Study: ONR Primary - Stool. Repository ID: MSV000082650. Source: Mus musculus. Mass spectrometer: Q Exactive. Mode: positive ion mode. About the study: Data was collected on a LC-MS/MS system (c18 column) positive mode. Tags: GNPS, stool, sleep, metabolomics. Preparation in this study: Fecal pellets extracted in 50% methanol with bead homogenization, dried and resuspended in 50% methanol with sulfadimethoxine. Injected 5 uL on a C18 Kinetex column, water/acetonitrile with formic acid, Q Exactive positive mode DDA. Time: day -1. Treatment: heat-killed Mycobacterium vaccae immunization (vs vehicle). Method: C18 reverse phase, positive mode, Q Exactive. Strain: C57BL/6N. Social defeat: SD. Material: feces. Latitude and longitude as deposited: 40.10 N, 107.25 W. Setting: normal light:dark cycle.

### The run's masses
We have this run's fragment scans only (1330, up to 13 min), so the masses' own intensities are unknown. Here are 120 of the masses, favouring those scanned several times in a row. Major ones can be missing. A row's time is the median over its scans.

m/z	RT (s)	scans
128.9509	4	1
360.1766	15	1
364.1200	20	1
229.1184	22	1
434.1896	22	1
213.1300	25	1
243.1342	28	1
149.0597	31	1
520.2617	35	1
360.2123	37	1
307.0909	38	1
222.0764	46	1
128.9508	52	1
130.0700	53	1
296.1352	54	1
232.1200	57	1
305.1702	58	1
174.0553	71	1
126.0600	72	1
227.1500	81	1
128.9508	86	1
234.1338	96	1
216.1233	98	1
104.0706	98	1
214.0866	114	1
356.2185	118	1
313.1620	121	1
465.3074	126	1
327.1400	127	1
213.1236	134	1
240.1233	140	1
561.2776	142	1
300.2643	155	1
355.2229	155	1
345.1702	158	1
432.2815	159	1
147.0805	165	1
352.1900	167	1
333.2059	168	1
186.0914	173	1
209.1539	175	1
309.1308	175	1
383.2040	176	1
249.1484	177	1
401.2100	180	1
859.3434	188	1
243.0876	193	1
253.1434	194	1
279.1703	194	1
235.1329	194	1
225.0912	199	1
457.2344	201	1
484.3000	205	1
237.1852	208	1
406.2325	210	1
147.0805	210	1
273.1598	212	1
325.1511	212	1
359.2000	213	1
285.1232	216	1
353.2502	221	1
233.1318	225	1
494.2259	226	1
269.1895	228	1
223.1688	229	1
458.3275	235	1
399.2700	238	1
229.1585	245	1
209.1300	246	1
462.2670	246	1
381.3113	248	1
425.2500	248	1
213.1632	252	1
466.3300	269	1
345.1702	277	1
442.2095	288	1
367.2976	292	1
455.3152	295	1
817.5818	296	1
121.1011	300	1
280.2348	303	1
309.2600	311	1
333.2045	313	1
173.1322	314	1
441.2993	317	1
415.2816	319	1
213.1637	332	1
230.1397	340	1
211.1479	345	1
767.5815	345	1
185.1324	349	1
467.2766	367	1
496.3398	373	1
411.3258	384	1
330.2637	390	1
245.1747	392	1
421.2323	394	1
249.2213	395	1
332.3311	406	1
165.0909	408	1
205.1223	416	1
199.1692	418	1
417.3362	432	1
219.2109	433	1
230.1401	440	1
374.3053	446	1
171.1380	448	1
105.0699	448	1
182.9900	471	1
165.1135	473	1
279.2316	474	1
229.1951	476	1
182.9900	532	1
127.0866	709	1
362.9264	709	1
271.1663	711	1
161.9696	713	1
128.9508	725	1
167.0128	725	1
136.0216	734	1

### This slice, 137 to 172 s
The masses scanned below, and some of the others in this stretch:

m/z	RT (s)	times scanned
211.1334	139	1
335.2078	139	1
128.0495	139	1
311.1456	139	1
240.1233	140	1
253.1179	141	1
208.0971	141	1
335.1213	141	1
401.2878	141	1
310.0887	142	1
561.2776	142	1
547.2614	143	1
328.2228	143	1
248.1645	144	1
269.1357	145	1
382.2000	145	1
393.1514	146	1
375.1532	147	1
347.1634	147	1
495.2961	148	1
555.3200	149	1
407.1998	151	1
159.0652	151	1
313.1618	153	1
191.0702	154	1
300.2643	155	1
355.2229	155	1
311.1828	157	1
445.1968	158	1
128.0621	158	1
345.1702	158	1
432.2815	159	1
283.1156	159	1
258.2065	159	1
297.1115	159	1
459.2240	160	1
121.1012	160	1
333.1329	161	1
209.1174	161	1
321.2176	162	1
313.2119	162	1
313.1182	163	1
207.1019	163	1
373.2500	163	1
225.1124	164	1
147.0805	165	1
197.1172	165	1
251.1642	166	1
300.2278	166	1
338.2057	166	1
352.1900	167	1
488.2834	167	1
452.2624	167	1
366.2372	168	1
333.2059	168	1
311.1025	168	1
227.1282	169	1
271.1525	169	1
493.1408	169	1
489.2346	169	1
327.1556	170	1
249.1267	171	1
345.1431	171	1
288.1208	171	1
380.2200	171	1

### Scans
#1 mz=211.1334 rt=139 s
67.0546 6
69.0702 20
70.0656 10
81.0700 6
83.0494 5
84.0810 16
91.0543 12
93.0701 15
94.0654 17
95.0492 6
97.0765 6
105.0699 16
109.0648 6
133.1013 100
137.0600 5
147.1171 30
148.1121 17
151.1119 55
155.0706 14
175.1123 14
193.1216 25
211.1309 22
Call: Mass differences fit 2 H2O to 175.1123, C4H8 to 155.0706, C2H4O2 to 151.1119, CH2O2 + H2O to 147.1171. Small ions: 155.0706 C8H11O3+, 151.1119 C10H15O+, 148.1121 C10H14N+, 147.1171 C11H15+, 133.1013 C10H13+, 109.0648 C7H9O+, 105.0699 C8H9+, 95.0492 C6H7O+, 93.0701 C7H9+, 91.0543 C7H7+, 81.0700 C6H9+, 69.0702 C5H9+, 67.0546 C5H7+.

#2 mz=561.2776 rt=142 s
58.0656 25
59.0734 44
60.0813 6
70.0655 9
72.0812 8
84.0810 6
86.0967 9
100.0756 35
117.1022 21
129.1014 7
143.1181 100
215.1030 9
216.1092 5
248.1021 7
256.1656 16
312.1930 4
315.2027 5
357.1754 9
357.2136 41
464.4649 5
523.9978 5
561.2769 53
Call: Small ions: 143.1181 C7H15N2O+, 117.1022 C5H13N2O+, 100.0756 C5H10NO+, 86.0967 C5H12N+, 84.0810 C5H10N+, 72.0812 C4H10N+, 70.0655 C4H8N+, 60.0813 C3H10N+, 58.0656 C3H8N+.

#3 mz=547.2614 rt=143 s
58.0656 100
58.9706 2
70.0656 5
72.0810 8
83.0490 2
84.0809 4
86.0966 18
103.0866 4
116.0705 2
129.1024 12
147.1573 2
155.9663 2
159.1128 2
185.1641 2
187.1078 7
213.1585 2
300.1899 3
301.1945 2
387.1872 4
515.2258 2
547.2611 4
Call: Small ions: 129.1024 C6H13N2O+, 86.0966 C5H12N+, 72.0810 C4H10N+, 58.0656 C3H8N+.

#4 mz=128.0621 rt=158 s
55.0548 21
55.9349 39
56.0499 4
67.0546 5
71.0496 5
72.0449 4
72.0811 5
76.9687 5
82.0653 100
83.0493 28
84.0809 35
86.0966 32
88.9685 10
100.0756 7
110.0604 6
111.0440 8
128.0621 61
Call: Likely inorganic or metal-containing ion. A better scan would help confirm this.

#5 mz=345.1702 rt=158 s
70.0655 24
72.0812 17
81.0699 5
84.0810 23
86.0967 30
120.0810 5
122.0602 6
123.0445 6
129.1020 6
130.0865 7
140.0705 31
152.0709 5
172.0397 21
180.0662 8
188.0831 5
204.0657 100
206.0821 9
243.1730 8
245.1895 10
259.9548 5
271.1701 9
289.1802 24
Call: Small ions: 152.0709 C8H10NO2+, 140.0705 C7H10NO2+, 130.0865 C6H12NO2+, 123.0445 C7H7O2+, 122.0602 C7H8NO+, 86.0967 C5H12N+, 84.0810 C5H10N+, 72.0812 C4H10N+, 70.0655 C4H8N+.

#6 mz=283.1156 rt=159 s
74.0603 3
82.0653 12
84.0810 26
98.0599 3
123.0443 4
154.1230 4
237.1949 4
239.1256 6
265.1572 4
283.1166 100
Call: Mass differences fit CO2 to 239.1256. Small ions: 98.0599 C5H8NO+, 84.0810 C5H10N+, 82.0653 C5H8N+, 74.0603 C3H8NO+.

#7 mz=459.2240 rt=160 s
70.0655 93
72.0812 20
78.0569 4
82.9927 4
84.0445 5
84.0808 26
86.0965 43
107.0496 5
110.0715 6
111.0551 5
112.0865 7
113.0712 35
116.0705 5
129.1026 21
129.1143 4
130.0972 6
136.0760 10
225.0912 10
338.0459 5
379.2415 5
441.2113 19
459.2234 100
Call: Formula candidates: C23H31N4O6+, score 0.75. Top candidate: [M+H]+ of C23H30N4O6. Assuming C23H31N4O6+: fragment formulas: 225.0912 C15H13O2+, 136.0760 C8H10NO+, 130.0972 C5H12N3O+, 129.1143 C5H13N4+, 129.1026 C6H13N2O+, 116.0705 C5H10NO2+, 113.0712 C5H9N2O+, 112.0865 C5H10N3+, 111.0551 C5H7N2O+, 110.0715 C5H8N3+, 107.0496 C7H7O+, 86.0965 C5H12N+, 84.0808 C5H10N+, 84.0445 C4H6NO+, 72.0812 C4H10N+, 70.0655 C4H8N+.

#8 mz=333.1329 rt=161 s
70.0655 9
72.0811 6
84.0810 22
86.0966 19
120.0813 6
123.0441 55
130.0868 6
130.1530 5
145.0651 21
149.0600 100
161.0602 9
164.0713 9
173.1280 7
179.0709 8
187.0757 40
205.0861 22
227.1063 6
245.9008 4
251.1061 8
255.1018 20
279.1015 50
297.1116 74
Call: Mass differences fit 2 H2O to 297.1116, 3 H2O to 279.1015, C6H10O4 to 187.0757. Small ions: 130.0868 C6H12NO2+, 123.0441 C7H7O2+, 120.0813 C8H10N+, 86.0966 C5H12N+, 84.0810 C5H10N+, 72.0811 C4H10N+, 70.0655 C4H8N+.

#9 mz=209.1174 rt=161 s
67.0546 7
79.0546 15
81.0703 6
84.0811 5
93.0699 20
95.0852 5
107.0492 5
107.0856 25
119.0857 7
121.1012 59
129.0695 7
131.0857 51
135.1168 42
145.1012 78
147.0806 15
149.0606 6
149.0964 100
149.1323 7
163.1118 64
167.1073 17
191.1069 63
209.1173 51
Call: Tentatively 12-hydroxyjasmonic acid, O=C(O)CC1CCC(=O)C1CC=CCCO or a related isomer (C12H18O4, [M+H-H2O]+).
Possible structures for C12H18O4 [M+H-H2O]+ (probability): 12-hydroxyjasmonic acid, O=C(O)CC1CCC(=O)C1CC=CCCO, p=0.22; 4'-hydroxyjasmonic acid, CC(O)C=CCC1C(=O)CCC1CC(=O)O, p=0.06; something else, p=0.72
Peak assignments: 67.0546 C5H7+ loss of C7H10O3; 79.0546 C6H7+ loss of C6H10O3; 81.0703 C6H9+ loss of C6H8O3; 93.0699 C7H9+ loss of C5H8O3; 95.0852 C7H11+ loss of C5H6O3; 107.0492 C7H7O+ loss of C5H10O2; 107.0856 C8H11+ loss of C4H6O3; 119.0857 C9H11+ loss of C3H6O3; 121.1012 C9H13+ loss of C3H4O3; 129.0695 C10H9+; 131.0857 C10H11+ loss of C2H6O3; 135.1168 C10H15+ loss of C2H2O3; 145.1012 C11H13+ loss of CH2O2 + H2O; 147.0806 C10H11O+ loss of C2H6O2; 149.0606 C9H9O2+ loss of C3H8O; 149.0964 C10H13O+ loss of C2H4O2; 163.1118 C11H15O+ loss of CH2O2; 167.1073 C10H15O2+ loss of C2H2O; 191.1069 C12H15O2+ loss of H2O; 209.1173 C12H17O3+ (precursor)

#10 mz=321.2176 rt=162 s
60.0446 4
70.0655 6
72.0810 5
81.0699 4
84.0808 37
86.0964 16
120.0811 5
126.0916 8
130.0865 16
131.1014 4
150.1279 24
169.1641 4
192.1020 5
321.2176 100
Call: Formula candidates: C18H29N2O3+, score 0.76. Top candidate: [M+H]+ of C18H28N2O3. Assuming C18H29N2O3+: assigned ions: 192.1020 C11H14NO2+, 150.1279 C10H16N+, 130.0865 C6H12NO2+, 126.0916 C7H12NO+, 120.0811 C8H10N+, 86.0964 C5H12N+, 84.0808 C5H10N+, 81.0699 C6H9+, 72.0810 C4H10N+, 70.0655 C4H8N+, 60.0446 C2H6NO+.

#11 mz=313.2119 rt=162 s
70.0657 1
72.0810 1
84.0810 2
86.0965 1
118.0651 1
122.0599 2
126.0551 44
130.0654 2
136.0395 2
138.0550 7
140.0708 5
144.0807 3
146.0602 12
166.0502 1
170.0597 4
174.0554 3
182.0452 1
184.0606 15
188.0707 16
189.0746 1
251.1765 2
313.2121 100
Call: Small ions: 140.0708 C7H10NO2+, 138.0550 C7H8NO2+, 126.0551 C6H8NO2+.

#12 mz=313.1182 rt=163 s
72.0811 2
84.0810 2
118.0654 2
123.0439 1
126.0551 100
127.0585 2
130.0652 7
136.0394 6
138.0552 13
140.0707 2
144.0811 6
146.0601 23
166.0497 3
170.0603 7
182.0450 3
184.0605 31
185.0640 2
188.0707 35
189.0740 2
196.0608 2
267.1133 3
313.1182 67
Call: [M+H]+ of C17H16N2O4; best candidate, uncertain: Calipyridone C, Cc1cc(O)cc(=O)n1C(Cc1c[nH]c2ccccc12)C(=O)O.
Possible structures for C17H16N2O4 [M+H]+ (probability): Calipyridone C, Cc1cc(O)cc(=O)n1C(Cc1c[nH]c2ccccc12)C(=O)O, p=0.52; something else, p=0.48
Peak assignments: 126.0551 C6H8NO2+ loss of C11H9NO2; 130.0652 C9H8N+ loss of C8H9NO4; 136.0394 C7H6NO2+ loss of C10H11NO2; 138.0552 C7H8NO2+ loss of C10H9NO2; 144.0811 C10H10N+ loss of C7H7NO4; 146.0601 C9H8NO+ loss of C8H9NO3; 170.0603 C11H8NO+ loss of C6H9NO3; 184.0605 C8H10NO4+ loss of C9H7N; 188.0707 C11H10NO2+ loss of C6H7NO2; 313.1182 C17H17N2O4+ (precursor)

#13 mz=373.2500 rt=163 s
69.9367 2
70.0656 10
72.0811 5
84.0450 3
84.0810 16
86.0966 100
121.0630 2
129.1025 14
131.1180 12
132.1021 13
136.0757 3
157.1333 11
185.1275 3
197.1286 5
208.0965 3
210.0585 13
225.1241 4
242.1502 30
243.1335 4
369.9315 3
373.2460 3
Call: Small ions: 132.1021 C6H14NO2+, 131.1180 C6H15N2O+, 129.1025 C6H13N2O+, 86.0966 C5H12N+, 84.0810 C5H10N+, 70.0656 C4H8N+.

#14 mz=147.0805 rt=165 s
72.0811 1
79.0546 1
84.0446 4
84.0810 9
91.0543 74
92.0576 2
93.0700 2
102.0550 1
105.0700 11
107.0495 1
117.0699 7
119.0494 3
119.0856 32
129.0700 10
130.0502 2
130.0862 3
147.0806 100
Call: Mass differences fit H2O to 129.0700, CO to 119.0856, C2H2O to 105.0700. Small ions: 129.0700 C10H9+, 119.0856 C9H11+, 117.0699 C9H9+, 105.0700 C8H9+, 91.0543 C7H7+, 84.0810 C5H10N+.

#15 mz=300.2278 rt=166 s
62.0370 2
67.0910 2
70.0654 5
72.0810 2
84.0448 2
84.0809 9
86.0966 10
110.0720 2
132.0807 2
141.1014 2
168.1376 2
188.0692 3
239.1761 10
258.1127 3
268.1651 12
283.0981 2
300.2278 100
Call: Ion formula probably C15H30N3O3+. Another ion of the same compound would help confirm this.
Peak assignments: 70.0654 C4H8N+; 72.0810 C4H10N+; 84.0448 C4H6NO+; 84.0809 C5H10N+; 86.0966 C5H12N+; 110.0720 C5H8N3+ loss of C10H22O3; 132.0807 C9H10N+; 141.1014 C7H13N2O+ loss of C8H17NO2; 168.1376 C10H18NO+ loss of C5H12N2O2; 239.1761 C13H23N2O2+ loss of C2H7NO; 300.2278 C15H30N3O3+ (precursor)

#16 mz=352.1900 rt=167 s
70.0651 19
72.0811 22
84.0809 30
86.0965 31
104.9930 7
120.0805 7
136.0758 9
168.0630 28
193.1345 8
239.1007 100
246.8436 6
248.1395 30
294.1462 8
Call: Small ions: 136.0758 C8H10NO+, 120.0805 C8H10N+, 86.0965 C5H12N+, 84.0809 C5H10N+, 72.0811 C4H10N+, 70.0651 C4H8N+.

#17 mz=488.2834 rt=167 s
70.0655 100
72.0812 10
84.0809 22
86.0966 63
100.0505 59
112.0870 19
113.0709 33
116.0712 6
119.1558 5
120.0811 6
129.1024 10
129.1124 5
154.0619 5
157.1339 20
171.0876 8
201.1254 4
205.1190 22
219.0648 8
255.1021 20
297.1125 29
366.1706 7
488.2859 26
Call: Small ions: 171.0876 C6H11N4O2+, 157.1339 C8H17N2O+, 129.1024 C6H13N2O+, 120.0811 C8H10N+, 116.0712 C5H10NO2+, 113.0709 C5H9N2O+, 112.0870 C5H10N3+, 100.0505 C3H6N3O+, 86.0966 C5H12N+, 84.0809 C5H10N+, 72.0812 C4H10N+, 70.0655 C4H8N+.

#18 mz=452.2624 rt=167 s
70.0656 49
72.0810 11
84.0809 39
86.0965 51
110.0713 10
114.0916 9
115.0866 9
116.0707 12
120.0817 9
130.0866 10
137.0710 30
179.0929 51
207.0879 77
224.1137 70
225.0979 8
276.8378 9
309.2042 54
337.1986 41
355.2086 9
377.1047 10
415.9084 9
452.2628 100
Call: Small ions: 137.0710 C7H9N2O+, 130.0866 C6H12NO2+, 116.0707 C5H10NO2+, 115.0866 C5H11N2O+, 114.0916 C6H12NO+, 110.0713 C5H8N3+, 86.0965 C5H12N+, 84.0809 C5H10N+, 72.0810 C4H10N+, 70.0656 C4H8N+.

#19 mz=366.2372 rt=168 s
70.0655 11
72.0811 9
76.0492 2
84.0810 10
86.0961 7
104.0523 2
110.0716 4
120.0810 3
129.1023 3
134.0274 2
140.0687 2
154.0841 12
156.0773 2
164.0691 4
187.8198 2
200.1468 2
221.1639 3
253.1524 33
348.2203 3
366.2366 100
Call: Ion formula probably C17H33N3NaO4+.
Peak assignments: 70.0655 C4H8N+; 72.0811 C4H10N+; 84.0810 C5H10N+; 86.0961 C5H12N+; 110.0716 C5H8N3+; 120.0810 C8H10N+; 129.1023 C6H13N2O+; 140.0687 C5H11NNaO2+; 154.0841 C6H13NNaO2+; 156.0773 C6H10N3O2+; 164.0691 C7H11NNaO2+; 253.1524 C11H22N2NaO3+ loss of C6H11NO; 366.2366 C17H33N3NaO4+ (precursor)

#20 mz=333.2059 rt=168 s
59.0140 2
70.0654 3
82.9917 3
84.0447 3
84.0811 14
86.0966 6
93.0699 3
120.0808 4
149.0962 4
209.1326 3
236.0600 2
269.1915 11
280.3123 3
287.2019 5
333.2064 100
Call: Mass differences fit CH2O2 to 287.2019, CH2O2 + H2O to 269.1915. Small ions: 149.0962 C10H13O+, 120.0808 C8H10N+, 93.0699 C7H9+, 86.0966 C5H12N+, 84.0811 C5H10N+, 84.0447 C4H6NO+, 70.0654 C4H8N+.

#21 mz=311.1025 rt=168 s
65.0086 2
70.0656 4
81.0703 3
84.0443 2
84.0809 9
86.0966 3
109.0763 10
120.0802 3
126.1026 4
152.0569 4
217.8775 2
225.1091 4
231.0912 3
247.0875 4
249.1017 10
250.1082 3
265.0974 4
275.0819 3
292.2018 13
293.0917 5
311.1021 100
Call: Ion formula probably C17H15N2O4+. A better scan would help confirm this.
Peak assignments: 70.0656 C4H8N+; 81.0703 C6H9+; 84.0443 C4H6NO+; 109.0763 C6H9N2+; 120.0802 C8H10N+ loss of C9H5NO4; 231.0912 C16H11N2+ loss of CH4O4; 247.0875 C16H11N2O+ loss of CH2O2 + H2O; 249.1017 C16H13N2O+ loss of CH2O3; 265.0974 C16H13N2O2+ loss of CH2O2; 275.0819 C17H11N2O2+ loss of 2 H2O; 293.0917 C17H13N2O3+ loss of H2O; 311.1021 C17H15N2O4+ (precursor)

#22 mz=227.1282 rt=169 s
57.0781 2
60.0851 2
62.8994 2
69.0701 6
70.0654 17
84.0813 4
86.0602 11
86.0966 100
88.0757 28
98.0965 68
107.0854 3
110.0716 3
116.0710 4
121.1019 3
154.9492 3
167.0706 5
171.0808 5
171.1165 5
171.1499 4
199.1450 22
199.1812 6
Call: Small ions: 171.1165 C13H15+, 98.0965 C6H12N+, 88.0757 C4H10NO+, 86.0966 C5H12N+, 70.0654 C4H8N+, 69.0701 C5H9+.

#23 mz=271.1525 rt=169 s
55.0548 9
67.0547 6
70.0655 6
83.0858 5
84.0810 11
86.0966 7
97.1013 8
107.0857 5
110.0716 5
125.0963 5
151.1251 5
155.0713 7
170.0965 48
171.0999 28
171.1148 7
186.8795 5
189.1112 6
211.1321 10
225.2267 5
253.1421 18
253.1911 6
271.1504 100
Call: Formula candidates: C8H24N4O4P+, score 0.70. Top candidate: [M+H]+ of C8H23N4O4P. Assuming C8H24N4O4P+: fragment formulas: 253.1421 C8H22N4O3P+, 110.0716 C5H8N3+, 86.0966 C5H12N+, 84.0810 C5H10N+, 83.0858 C6H11+, 70.0655 C4H8N+, 67.0547 C5H7+, 55.0548 C4H7+. Mass differences fit H2O to 253.1421, C2H4O2 to 211.1321.

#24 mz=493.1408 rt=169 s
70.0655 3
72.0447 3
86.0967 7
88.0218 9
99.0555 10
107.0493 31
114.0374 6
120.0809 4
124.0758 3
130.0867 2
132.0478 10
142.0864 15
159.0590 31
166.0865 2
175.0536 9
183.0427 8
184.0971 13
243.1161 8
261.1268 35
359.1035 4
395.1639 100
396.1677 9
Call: Ion C19H30N2O9PS+, likely [M+H]+ of C19H29N2O9PS; structure open.
Possible structures for C19H29N2O9PS [M+H]+ (probability): CC(C)(COP(=O)(O)O)C(O)C(=O)NCCC(=O)NCCSC(=O)Cc1ccc(O)cc1 (in silico), p=0.19; something else, p=0.81
Peak assignments: 86.0967 C5H12N+; 88.0218 C3H6NS+; 99.0555 C4H7N2O+; 107.0493 C7H7O+; 114.0374 C5H8NS+; 132.0478 C5H10NOS+; 142.0864 C7H12NO2+; 159.0590 C6H11N2OS+; 184.0971 C9H14NO3+; 395.1639 C19H27N2O5S+ loss of H3PO4

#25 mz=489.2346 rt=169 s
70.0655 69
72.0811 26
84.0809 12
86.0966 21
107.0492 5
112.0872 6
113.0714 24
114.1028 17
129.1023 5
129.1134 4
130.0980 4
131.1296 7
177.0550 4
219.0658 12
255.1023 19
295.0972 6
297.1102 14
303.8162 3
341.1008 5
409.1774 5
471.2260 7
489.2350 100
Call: Ion C24H33N4O7+, likely [M+H]+ of C24H32N4O7; structure open. A better scan would help confirm this.
Peak assignments: 70.0655 C4H8N+; 72.0811 C4H10N+; 84.0809 C5H10N+; 86.0966 C5H12N+; 107.0492 C7H7O+; 112.0872 C5H10N3+; 113.0714 C5H9N2O+; 114.1028 C5H12N3+; 129.1023 C6H13N2O+; 129.1134 C5H13N4+; 130.0980 C5H12N3O+; 131.1296 C5H15N4+; 177.0550 C10H9O3+; 255.1023 C16H15O3+; 295.0972 C18H15O4+ loss of C6H18N4O3; 297.1102 C16H15N3O3+•; 409.1774 C23H25N2O5+; 471.2260 C24H31N4O6+ loss of H2O; 489.2350 C24H33N4O7+ (precursor)

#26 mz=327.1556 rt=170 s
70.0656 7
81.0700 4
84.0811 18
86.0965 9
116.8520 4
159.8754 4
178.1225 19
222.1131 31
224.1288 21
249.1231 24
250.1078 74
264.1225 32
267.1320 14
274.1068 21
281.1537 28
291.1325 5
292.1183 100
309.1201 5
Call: Ion formula probably C15H23N2O6+.
Peak assignments: 70.0656 C4H8N+; 84.0811 C5H10N+; 86.0965 C5H12N+; 178.1225 C11H16NO+ loss of C4H7NO5; 222.1131 C12H16NO3+ loss of C3H7NO3; 224.1288 C12H18NO3+ loss of C3H5NO3; 249.1231 C13H17N2O3+ loss of C2H6O3; 250.1078 C13H16NO4+ loss of C2H7NO2; 264.1225 C14H18NO4+ loss of CH5NO2; 274.1068 C15H16NO4+ loss of 2 H2O + NH3; 292.1183 C15H18NO5+ loss of H2O + NH3

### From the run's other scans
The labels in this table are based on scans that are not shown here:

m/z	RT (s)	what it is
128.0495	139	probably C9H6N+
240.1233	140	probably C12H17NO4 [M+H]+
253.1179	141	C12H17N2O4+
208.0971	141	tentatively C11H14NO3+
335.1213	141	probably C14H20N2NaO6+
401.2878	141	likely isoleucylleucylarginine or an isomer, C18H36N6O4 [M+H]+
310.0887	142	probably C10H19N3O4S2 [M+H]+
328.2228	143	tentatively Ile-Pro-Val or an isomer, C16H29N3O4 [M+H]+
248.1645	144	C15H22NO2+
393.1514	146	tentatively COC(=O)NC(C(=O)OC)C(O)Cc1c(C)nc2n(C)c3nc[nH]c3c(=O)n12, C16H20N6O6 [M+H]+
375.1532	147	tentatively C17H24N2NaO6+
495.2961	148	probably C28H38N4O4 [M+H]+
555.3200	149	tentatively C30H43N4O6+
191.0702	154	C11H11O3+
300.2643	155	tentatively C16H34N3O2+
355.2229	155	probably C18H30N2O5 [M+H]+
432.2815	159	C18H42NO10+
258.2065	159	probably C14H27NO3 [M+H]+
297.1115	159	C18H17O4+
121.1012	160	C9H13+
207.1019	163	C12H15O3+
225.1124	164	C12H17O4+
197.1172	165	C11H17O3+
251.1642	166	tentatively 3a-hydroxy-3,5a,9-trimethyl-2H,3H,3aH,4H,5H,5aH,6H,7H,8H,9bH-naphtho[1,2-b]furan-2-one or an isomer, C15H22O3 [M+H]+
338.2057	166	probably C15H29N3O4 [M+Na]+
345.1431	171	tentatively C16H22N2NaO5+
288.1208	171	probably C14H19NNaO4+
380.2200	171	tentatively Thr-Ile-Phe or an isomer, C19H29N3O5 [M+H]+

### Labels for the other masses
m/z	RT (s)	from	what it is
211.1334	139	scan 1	unassigned
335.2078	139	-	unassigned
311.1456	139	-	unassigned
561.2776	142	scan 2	unassigned
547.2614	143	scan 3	unassigned
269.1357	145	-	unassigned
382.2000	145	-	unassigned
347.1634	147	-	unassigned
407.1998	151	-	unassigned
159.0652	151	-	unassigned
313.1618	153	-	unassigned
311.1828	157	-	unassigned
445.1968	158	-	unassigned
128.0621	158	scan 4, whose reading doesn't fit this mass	unassigned
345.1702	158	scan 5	unassigned
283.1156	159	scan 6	unassigned
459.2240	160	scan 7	unassigned
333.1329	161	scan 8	unassigned
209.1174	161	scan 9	tentatively 12-hydroxyjasmonic acid or an isomer, C12H18O4 [M+H-H2O]+
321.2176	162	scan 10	unassigned
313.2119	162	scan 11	unassigned
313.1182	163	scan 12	tentatively Calipyridone C, C17H16N2O4 [M+H]+
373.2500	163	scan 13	unassigned
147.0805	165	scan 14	unassigned
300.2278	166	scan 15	tentatively C15H30N3O3+
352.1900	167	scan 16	unassigned
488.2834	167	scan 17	unassigned
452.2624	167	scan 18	unassigned
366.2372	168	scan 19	tentatively C17H33N3NaO4+
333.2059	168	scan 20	unassigned
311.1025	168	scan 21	tentatively C17H15N2O4+
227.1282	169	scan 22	unassigned
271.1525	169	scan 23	unassigned
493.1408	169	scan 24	probably C19H29N2O9PS [M+H]+
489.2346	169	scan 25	probably C24H32N4O7 [M+H]+
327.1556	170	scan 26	tentatively C15H23N2O6+
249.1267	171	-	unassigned